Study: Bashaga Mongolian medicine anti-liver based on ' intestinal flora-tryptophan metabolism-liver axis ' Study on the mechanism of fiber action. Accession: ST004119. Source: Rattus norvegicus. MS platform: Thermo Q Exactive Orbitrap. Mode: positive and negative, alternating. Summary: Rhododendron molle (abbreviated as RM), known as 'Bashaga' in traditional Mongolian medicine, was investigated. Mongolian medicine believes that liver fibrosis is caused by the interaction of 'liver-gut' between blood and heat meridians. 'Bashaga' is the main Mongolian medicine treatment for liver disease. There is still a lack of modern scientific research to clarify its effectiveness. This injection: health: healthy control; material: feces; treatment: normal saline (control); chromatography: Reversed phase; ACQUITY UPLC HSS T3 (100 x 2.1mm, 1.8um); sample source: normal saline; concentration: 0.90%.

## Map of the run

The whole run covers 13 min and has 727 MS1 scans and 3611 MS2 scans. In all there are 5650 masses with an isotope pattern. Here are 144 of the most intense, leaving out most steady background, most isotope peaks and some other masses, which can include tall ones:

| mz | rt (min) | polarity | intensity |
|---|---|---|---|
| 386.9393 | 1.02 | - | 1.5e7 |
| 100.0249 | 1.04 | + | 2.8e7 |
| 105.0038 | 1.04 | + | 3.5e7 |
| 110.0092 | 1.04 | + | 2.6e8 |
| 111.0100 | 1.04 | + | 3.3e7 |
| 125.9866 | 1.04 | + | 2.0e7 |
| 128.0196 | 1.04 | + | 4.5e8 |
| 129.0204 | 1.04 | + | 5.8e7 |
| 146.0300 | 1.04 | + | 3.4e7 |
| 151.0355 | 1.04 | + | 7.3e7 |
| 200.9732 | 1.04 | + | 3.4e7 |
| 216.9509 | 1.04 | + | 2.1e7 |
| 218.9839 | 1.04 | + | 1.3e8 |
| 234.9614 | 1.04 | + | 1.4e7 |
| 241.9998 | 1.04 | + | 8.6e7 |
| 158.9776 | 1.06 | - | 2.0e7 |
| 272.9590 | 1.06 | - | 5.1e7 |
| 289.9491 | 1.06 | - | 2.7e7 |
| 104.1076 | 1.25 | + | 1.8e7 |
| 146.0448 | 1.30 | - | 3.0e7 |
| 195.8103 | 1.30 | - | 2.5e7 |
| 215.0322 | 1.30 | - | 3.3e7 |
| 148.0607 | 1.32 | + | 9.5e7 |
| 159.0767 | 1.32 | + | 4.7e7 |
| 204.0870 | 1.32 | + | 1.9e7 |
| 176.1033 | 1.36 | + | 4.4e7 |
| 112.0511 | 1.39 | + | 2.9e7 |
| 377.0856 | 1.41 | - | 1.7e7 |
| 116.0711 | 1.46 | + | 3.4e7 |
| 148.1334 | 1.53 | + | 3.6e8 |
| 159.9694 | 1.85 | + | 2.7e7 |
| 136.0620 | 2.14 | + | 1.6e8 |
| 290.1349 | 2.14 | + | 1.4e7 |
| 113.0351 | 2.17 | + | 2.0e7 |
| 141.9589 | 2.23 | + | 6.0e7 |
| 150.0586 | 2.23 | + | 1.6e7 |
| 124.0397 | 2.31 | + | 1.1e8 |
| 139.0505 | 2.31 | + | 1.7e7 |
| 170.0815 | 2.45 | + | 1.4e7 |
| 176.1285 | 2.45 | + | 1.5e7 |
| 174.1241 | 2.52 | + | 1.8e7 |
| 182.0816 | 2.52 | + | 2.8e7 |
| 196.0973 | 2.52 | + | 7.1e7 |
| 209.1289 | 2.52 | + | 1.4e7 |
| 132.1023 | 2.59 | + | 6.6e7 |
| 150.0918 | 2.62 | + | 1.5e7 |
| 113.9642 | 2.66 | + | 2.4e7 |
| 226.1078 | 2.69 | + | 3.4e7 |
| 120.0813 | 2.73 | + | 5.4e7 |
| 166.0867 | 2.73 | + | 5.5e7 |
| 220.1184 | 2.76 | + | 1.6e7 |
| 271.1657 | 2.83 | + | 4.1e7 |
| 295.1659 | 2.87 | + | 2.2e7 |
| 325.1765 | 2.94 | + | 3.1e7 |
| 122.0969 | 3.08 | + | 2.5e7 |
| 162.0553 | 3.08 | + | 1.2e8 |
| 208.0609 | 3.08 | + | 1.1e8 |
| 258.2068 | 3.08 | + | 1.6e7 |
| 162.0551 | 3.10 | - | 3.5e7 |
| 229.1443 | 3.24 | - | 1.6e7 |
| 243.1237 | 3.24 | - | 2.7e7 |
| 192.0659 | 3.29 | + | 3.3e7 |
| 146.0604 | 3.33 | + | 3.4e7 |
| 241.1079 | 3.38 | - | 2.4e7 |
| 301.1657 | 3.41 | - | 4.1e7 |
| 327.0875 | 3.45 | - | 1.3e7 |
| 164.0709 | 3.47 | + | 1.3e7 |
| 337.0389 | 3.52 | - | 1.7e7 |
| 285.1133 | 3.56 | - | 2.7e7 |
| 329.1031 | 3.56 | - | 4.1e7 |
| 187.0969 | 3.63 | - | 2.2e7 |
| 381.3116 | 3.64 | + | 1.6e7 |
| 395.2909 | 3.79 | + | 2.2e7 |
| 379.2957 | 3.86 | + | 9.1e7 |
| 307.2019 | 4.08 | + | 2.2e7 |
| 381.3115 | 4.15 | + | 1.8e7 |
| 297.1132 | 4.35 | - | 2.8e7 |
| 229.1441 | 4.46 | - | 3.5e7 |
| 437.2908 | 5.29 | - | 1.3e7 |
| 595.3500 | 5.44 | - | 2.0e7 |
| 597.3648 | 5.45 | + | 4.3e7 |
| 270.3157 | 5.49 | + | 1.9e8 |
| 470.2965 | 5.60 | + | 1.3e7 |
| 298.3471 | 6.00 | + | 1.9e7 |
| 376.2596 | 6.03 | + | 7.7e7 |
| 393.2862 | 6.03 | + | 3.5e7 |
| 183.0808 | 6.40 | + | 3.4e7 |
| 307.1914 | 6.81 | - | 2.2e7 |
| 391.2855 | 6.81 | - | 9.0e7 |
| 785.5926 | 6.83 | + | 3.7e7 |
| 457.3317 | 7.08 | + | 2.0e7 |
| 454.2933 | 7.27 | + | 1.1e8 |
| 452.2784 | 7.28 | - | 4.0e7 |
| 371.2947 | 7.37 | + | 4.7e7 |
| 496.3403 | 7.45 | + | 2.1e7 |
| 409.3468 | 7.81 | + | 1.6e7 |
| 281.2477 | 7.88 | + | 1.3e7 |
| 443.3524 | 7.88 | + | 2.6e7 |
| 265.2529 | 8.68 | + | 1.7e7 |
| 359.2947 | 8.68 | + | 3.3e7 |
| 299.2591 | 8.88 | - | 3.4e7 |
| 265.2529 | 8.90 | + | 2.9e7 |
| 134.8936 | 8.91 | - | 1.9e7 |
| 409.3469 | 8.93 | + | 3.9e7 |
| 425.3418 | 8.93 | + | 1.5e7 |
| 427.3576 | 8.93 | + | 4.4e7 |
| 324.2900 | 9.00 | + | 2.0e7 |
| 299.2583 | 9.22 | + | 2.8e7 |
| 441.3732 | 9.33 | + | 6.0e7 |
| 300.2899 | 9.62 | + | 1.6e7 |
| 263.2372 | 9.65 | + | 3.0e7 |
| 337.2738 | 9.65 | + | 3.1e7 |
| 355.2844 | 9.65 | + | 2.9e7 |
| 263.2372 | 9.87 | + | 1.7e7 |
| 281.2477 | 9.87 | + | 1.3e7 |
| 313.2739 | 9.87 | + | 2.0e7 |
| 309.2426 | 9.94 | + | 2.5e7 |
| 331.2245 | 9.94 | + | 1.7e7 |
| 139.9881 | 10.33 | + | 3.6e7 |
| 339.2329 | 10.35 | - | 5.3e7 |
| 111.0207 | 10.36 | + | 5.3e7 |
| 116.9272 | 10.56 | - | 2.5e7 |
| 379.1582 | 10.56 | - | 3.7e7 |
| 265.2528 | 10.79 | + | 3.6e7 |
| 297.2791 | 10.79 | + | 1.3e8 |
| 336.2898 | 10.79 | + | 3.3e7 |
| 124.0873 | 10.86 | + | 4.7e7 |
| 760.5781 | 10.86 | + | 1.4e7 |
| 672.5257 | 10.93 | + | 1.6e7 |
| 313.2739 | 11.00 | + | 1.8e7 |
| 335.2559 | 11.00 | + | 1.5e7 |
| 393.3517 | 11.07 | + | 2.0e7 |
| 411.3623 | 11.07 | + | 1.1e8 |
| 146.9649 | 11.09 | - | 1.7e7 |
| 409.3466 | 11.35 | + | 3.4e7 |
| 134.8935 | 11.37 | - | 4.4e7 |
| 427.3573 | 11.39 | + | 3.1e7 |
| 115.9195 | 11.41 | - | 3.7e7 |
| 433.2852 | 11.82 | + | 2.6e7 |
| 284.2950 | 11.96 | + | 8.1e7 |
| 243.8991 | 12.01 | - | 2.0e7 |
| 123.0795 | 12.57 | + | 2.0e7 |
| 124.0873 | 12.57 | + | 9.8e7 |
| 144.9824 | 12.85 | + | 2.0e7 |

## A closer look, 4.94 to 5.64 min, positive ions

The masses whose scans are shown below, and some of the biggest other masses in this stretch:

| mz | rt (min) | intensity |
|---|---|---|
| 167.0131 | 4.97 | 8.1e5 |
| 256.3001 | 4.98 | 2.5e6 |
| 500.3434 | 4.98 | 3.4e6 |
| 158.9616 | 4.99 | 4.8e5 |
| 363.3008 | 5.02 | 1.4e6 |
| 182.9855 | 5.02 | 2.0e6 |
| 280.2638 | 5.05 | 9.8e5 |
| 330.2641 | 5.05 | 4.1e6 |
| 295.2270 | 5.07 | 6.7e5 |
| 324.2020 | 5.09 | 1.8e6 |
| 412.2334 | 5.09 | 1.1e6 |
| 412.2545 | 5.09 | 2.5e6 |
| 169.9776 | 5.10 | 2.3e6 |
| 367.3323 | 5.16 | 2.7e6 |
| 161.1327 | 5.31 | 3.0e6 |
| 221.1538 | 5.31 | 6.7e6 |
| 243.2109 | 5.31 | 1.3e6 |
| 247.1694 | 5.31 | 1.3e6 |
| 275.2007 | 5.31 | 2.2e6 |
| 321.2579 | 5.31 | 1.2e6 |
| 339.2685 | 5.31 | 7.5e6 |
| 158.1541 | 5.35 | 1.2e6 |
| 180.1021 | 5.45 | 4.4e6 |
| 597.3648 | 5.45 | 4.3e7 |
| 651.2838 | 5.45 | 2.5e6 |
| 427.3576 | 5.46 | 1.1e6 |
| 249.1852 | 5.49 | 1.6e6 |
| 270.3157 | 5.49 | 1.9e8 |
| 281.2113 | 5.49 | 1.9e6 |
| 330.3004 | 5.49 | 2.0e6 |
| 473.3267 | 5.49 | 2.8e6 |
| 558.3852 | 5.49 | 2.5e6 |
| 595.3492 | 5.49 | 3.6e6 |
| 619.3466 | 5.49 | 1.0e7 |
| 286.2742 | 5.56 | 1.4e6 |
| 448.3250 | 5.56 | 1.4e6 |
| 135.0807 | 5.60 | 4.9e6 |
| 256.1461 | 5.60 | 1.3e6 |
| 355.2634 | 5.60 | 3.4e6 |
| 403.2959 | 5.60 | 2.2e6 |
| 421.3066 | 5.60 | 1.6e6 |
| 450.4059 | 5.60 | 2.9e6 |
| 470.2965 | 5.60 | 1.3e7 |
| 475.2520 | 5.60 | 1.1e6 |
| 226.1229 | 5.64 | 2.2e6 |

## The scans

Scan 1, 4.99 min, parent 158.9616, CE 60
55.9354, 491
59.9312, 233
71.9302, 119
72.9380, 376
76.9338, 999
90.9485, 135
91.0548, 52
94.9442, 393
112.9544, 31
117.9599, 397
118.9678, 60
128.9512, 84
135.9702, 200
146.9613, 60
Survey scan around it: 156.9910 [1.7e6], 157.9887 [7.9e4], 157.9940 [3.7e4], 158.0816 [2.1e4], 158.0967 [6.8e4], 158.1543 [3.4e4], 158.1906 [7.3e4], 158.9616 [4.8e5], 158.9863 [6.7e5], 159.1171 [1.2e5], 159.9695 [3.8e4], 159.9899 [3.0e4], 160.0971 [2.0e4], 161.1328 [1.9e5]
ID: Reads as salt cluster ion. The spectrum may be mixed.

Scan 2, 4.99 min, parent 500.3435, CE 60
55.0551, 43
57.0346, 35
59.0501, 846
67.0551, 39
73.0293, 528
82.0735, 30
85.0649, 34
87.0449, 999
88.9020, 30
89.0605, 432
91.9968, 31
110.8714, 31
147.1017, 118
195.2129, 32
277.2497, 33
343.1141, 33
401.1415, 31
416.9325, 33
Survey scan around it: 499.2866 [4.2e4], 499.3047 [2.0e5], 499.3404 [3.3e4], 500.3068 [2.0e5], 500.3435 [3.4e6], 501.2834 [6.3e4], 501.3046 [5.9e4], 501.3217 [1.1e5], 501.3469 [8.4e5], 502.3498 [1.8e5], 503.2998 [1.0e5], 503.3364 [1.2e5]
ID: Low-mass fragments fit 89.0605 C4H9O2+, 87.0449 C4H7O2+, 73.0293 C3H5O2+. No formula scored well. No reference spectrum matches.

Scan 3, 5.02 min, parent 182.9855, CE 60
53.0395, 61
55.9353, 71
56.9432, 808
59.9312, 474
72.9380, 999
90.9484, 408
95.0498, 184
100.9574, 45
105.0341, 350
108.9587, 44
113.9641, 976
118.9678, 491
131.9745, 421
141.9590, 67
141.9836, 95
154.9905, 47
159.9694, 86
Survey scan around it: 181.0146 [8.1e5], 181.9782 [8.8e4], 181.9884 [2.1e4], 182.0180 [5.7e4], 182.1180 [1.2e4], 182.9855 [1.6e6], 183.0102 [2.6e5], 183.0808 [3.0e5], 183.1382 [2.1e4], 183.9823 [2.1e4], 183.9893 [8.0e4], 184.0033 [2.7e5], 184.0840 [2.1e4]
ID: Reads as inorganic or metal-containing ion.

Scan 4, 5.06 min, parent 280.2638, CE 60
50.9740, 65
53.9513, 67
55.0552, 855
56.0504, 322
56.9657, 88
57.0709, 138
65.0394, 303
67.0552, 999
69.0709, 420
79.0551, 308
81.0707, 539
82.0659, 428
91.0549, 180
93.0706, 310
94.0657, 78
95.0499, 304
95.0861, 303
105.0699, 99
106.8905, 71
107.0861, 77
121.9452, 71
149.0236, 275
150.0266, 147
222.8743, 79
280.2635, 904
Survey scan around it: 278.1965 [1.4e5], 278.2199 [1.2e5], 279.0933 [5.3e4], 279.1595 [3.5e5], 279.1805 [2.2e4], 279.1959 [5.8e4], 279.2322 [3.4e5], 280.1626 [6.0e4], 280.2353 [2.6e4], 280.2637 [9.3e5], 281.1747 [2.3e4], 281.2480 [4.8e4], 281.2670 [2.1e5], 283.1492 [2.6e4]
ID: A weak lead: SPB 18:2;O2, C18H35NO2, [M+H-H2O]+.
Peak assignments:
  55.0552 C4H7+
  56.0504 C3H6N+
  57.0709 C4H9+
  65.0394 C5H5+
  67.0552 C5H7+
  69.0709 C5H9+
  79.0551 C6H7+
  81.0707 C6H9+
  82.0659 C5H8N+
  91.0549 C7H7+
  93.0706 C7H9+
  94.0657 C6H8N+
  95.0499 C6H7O+
  95.0861 C7H11+
  105.0699 C8H9+
  107.0861 C8H11+
  280.2635 C18H34NO+ precursor

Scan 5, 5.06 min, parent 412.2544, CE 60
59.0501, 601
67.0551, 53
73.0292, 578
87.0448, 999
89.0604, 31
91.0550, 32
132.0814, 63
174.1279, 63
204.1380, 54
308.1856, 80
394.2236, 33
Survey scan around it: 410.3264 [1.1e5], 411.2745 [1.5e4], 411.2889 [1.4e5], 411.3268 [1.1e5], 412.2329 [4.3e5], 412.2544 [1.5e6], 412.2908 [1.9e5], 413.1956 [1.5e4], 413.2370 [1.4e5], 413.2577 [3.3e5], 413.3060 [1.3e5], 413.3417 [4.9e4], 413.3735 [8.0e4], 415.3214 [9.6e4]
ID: Low-mass fragments fit 132.0814 C9H10N+, 87.0448 C4H7O2+, 73.0292 C3H5O2+, 67.0551 C5H7+. No formula scored well. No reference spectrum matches.

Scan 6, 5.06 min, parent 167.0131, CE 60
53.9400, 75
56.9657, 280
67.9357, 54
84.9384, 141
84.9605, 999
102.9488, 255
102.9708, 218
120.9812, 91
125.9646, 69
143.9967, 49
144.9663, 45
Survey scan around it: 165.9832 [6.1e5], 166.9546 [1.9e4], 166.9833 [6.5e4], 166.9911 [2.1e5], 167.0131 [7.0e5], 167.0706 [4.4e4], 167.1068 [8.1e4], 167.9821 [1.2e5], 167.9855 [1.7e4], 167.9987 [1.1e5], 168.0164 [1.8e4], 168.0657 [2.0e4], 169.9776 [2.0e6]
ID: Reads as inorganic or metal-containing ion.

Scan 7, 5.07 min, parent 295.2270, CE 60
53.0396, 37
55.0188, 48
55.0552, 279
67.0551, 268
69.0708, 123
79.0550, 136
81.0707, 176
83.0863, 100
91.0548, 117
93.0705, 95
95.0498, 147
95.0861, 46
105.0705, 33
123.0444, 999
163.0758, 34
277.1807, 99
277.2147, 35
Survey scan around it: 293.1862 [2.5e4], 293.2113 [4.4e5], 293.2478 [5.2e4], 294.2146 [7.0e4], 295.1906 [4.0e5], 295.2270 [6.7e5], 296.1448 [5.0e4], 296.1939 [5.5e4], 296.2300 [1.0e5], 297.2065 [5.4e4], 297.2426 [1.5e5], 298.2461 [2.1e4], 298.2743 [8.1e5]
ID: Ion C18H31O3+, likely [M+H]+ of C18H30O3; structure open.
Peak assignments:
  55.0188 C3H3O+
  55.0552 C4H7+
  67.0551 C5H7+
  69.0708 C5H9+
  79.0550 C6H7+
  81.0707 C6H9+
  83.0863 C6H11+
  91.0548 C7H7+
  93.0705 C7H9+
  95.0498 C6H7O+
  95.0861 C7H11+
  123.0444 C7H7O2+

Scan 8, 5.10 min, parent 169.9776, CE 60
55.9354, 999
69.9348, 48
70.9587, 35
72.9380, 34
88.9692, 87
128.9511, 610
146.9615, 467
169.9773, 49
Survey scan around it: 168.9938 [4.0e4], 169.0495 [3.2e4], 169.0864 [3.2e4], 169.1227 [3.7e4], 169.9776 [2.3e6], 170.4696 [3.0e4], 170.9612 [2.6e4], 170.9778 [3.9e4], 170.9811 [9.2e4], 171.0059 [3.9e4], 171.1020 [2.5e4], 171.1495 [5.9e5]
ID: Reads as inorganic or metal-containing ion.

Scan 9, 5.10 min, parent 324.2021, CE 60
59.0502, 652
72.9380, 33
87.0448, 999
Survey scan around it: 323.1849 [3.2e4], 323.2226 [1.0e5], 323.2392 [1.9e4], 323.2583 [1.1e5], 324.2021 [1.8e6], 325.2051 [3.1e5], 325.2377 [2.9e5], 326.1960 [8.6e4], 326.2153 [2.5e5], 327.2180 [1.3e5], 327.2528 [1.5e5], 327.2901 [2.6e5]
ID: Ion C14H30NO7+, likely [M+NH4]+ of C14H26O7; structure open.
Peak assignments:
  59.0502 C3H7O+
  87.0448 C4H7O2+

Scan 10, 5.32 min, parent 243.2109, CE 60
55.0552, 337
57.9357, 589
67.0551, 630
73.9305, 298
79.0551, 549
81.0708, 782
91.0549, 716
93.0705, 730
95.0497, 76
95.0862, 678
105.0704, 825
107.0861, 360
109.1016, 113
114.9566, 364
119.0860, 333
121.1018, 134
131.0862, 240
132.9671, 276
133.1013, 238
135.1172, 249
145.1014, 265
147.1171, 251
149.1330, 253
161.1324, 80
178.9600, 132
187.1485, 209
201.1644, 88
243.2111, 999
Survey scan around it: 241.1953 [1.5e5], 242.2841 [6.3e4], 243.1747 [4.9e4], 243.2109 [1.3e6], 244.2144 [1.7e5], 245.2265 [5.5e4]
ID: Ion formula C18H27+; adduct and structure open.
Peak assignments:
  55.0552 C4H7+
  67.0551 C5H7+
  79.0551 C6H7+
  81.0708 C6H9+
  91.0549 C7H7+
  93.0705 C7H9+
  95.0862 C7H11+
  105.0704 C8H9+
  107.0861 C8H11+
  109.1016 C8H13+
  119.0860 C9H11+
  121.1018 C9H13+
  131.0862 C10H11+
  133.1013 C10H13+
  135.1172 C10H15+
  145.1014 C11H13+ (C7H14 lost)
  147.1171 C11H15+ (C7H12 lost)
  149.1330 C11H17+ (C7H10 lost)
  161.1324 C12H17+ (C6H10 lost)
  187.1485 C14H19+ (C4H8 lost)
  201.1644 C15H21+ (C3H6 lost)
  243.2111 C18H27+ precursor

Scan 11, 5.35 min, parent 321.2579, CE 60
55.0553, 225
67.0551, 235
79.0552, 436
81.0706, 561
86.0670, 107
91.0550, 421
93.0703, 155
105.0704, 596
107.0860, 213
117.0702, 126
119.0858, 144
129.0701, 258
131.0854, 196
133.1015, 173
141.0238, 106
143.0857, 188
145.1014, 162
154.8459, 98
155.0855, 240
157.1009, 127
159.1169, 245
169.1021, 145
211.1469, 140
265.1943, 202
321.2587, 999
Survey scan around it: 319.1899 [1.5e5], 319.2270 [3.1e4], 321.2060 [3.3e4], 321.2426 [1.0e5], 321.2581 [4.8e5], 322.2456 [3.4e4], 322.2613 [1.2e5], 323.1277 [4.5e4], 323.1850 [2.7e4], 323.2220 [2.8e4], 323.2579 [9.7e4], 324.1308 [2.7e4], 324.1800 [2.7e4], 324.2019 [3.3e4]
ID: Ion formula C24H33+; adduct and structure open. Another ion of the same compound would help confirm this.
Peak assignments:
  55.0553 C4H7+
  67.0551 C5H7+
  79.0552 C6H7+
  81.0706 C6H9+
  91.0550 C7H7+
  93.0703 C7H9+
  105.0704 C8H9+
  107.0860 C8H11+
  117.0702 C9H9+
  119.0858 C9H11+
  129.0701 C10H9+
  131.0854 C10H11+
  133.1015 C10H13+
  143.0857 C11H11+
  145.1014 C11H13+
  155.0855 C12H11+
  159.1169 C12H15+
  169.1021 C13H13+
  321.2587 C24H33+ precursor

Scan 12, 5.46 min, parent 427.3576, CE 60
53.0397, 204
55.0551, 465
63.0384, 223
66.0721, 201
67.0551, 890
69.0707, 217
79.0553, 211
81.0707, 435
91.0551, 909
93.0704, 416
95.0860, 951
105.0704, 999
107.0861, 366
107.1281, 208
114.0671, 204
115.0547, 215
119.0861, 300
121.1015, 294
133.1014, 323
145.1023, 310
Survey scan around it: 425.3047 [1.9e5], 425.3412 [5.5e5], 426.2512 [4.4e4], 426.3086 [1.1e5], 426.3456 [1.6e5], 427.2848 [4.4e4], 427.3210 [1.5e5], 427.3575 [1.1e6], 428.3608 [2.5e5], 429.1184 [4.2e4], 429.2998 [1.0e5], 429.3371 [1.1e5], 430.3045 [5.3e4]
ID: Ion formula C29H47O2+; adduct and structure open.
Peak assignments:
  53.0397 C4H5+
  55.0551 C4H7+
  67.0551 C5H7+
  69.0707 C5H9+
  79.0553 C6H7+
  81.0707 C6H9+
  91.0551 C7H7+
  93.0704 C7H9+
  95.0860 C7H11+
  105.0704 C8H9+
  107.0861 C8H11+
  115.0547 C9H7+
  119.0861 C9H11+
  121.1015 C9H13+
  133.1014 C10H13+
  145.1023 C11H13+

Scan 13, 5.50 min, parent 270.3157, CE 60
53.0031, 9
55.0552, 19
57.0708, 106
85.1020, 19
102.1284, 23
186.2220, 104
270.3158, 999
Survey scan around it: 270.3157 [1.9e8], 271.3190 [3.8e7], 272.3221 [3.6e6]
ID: Ion formula C18H40N+; adduct and structure open. Likely class: Organonitrogen compounds.
Peak assignments:
  55.0552 C4H7+
  57.0708 C4H9+
  85.1020 C6H13+
  102.1284 C6H16N+
  186.2220 C12H28N+ (C6H12 lost)
  270.3158 C18H40N+ precursor

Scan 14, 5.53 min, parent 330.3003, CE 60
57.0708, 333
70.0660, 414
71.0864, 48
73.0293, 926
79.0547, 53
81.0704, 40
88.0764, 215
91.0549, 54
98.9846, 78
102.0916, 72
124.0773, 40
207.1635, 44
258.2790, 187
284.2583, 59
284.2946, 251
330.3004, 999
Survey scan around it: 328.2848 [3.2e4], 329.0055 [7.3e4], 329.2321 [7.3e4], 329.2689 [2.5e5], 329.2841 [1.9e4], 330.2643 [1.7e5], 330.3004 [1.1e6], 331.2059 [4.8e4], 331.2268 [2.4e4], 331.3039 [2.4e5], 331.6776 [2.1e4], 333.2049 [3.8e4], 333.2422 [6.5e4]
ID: Ion formula C19H40NO3+; adduct and structure open.
Peak assignments:
  57.0708 C4H9+
  70.0660 C4H8N+
  71.0864 C5H11+
  73.0293 C3H5O2+
  79.0547 C6H7+
  81.0704 C6H9+
  88.0764 C4H10NO+
  91.0549 C7H7+
  102.0916 C5H12NO+
  124.0773 C7H10NO+
  330.3004 C19H40NO3+ precursor

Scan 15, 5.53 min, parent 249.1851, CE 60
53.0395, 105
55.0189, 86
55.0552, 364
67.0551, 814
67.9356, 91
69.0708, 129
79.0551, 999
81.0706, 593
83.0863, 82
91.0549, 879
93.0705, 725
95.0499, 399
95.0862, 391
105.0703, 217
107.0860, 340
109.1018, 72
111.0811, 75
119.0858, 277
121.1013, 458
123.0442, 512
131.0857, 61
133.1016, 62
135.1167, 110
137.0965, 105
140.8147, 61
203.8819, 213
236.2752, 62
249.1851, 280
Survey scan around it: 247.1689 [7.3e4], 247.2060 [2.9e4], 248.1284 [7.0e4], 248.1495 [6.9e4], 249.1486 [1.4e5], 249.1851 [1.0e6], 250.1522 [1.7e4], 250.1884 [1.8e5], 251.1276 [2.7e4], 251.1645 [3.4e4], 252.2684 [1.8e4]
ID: Ion formula C16H25O2+; adduct and structure open.
Peak assignments:
  53.0395 C4H5+
  55.0189 C3H3O+
  55.0552 C4H7+
  67.0551 C5H7+
  69.0708 C5H9+
  79.0551 C6H7+
  81.0706 C6H9+
  83.0863 C6H11+
  91.0549 C7H7+
  93.0705 C7H9+
  95.0499 C6H7O+
  95.0862 C7H11+
  105.0703 C8H9+
  107.0860 C8H11+
  109.1018 C8H13+
  111.0811 C7H11O+
  119.0858 C9H11+
  121.1013 C9H13+
  123.0442 C7H7O2+
  131.0857 C10H11+
  133.1016 C10H13+
  135.1167 C10H15+
  137.0965 C9H13O+
  249.1851 C16H25O2+ precursor

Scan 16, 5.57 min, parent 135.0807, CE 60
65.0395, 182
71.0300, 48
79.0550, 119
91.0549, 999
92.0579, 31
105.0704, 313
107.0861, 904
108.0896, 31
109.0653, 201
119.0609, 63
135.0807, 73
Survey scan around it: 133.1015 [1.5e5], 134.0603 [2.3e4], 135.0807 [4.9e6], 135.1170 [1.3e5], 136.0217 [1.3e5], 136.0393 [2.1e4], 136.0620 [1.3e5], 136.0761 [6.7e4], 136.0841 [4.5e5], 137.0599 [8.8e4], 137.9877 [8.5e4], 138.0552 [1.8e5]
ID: Ion formula C9H11O+; adduct and structure open.
Peak assignments:
  65.0395 C5H5+ (C4H6O lost)
  79.0550 C6H7+ (C3H4O lost)
  91.0549 C7H7+ (C2H4O lost)
  105.0704 C8H9+ (CH2O lost)
  107.0861 C8H11+ (CO lost)
  109.0653 C7H9O+ (C2H2 lost)
  135.0807 C9H11O+ precursor

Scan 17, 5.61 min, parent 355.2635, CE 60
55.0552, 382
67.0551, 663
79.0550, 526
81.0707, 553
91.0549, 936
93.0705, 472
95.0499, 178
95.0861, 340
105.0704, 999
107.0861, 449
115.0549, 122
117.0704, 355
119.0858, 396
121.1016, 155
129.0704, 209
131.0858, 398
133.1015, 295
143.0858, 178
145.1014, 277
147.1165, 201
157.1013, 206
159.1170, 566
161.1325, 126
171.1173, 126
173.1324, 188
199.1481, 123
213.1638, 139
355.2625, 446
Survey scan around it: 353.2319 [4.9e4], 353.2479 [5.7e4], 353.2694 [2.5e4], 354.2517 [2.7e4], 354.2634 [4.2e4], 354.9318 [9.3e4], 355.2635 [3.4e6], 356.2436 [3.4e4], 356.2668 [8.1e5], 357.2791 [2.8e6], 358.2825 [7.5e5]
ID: Ion formula C24H35O2+; adduct and structure open. Likely class: Steroids and steroid derivatives.
Peak assignments:
  55.0552 C4H7+
  67.0551 C5H7+
  79.0550 C6H7+
  81.0707 C6H9+
  91.0549 C7H7+
  93.0705 C7H9+
  95.0499 C6H7O+
  95.0861 C7H11+
  105.0704 C8H9+
  107.0861 C8H11+
  115.0549 C9H7+
  117.0704 C9H9+
  119.0858 C9H11+
  121.1016 C9H13+
  129.0704 C10H9+
  131.0858 C10H11+
  133.1015 C10H13+
  143.0858 C11H11+
  145.1014 C11H13+
  157.1013 C12H13+
  159.1170 C12H15+
  161.1325 C12H17+
  171.1173 C13H15+
  355.2625 C24H35O2+ precursor

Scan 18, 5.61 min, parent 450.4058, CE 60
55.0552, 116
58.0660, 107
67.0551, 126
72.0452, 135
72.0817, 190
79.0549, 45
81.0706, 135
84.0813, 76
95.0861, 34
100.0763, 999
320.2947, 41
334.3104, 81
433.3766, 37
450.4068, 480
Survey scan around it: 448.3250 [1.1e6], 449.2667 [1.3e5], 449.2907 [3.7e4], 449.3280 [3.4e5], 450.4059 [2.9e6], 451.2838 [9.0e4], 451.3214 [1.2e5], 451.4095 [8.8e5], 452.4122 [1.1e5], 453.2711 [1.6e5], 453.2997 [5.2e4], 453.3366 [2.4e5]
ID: Ion C27H52N3O2+, likely [M+H]+ of C27H51N3O2; structure open.
Ranked candidates for C27H51N3O2 [M+H]+:
  CCCCCC=CCC=CCCCCCCCC(=O)NCCCCNCCCNC(C)=O (in silico), p=0.17
  none of these, p=0.83
Peak assignments:
  55.0552 C4H7+
  58.0660 C3H8N+
  67.0551 C5H7+
  72.0452 C3H6NO+
  72.0817 C4H10N+
  79.0549 C6H7+
  81.0706 C6H9+
  84.0813 C5H10N+
  100.0763 C5H10NO+
  450.4068 C27H52N3O2+ precursor

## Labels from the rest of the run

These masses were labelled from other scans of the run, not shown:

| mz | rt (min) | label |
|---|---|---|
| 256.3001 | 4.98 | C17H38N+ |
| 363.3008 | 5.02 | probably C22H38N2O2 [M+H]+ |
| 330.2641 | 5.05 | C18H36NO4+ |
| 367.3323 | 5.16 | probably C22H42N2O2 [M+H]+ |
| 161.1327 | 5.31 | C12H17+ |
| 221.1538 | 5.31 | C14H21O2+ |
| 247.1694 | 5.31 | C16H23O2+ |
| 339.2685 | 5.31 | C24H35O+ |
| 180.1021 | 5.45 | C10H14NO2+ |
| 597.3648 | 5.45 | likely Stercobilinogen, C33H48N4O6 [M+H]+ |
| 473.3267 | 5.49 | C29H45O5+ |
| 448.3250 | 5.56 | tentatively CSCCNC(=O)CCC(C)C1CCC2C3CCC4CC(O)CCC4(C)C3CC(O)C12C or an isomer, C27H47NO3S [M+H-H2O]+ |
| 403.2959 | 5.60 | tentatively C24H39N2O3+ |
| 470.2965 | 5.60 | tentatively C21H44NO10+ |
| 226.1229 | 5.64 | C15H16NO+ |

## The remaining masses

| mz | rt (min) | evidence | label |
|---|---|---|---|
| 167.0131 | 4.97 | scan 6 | probably an inorganic or metal-containing ion |
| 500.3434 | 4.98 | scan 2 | not assigned |
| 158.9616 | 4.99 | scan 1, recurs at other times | probably a salt cluster ion (perhaps background, or a peak's tail) |
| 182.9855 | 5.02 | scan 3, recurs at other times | probably an inorganic or metal-containing ion (perhaps background, or a peak's tail) |
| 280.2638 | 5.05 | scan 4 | tentatively SPB 18:2;O2, C18H35NO2 [M+H-H2O]+ |
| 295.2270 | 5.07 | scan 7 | probably C18H30O3 [M+H]+ |
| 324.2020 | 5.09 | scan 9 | probably C14H26O7 [M+NH4]+ |
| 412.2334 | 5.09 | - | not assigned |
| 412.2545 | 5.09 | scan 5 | not assigned |
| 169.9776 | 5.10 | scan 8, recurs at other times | probably an inorganic or metal-containing ion (perhaps background, or a peak's tail) |
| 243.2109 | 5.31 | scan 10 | C18H27+ |
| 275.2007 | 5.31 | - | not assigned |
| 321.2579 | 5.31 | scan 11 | probably C24H33+ |
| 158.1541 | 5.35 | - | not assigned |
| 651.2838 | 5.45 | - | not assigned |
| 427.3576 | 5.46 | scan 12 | C29H47O2+ |
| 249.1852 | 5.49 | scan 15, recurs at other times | C16H25O2+ (perhaps background, or a peak's tail) |
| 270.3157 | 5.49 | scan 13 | C18H40N+ |
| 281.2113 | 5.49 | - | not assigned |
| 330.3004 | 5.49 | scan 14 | C19H40NO3+ |
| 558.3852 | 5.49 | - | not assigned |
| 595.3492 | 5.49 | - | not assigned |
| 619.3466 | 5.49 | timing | probably [M+Na]+ of the molecule that gives 597.3648 (likely Stercobilinogen) |
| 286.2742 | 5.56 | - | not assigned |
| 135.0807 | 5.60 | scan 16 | C9H11O+ |
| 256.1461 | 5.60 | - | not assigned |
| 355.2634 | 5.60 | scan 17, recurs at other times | C24H35O2+ (perhaps background, or a peak's tail) |
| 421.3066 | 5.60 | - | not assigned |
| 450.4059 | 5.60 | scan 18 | probably C27H51N3O2 [M+H]+ |
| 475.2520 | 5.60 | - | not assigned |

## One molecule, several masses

- At 5.45 min, 2 masses probably come from one molecule, likely Stercobilinogen (C33H48N4O6): 597.3648 [M+H]+ and 619.3466 [M+Na]+.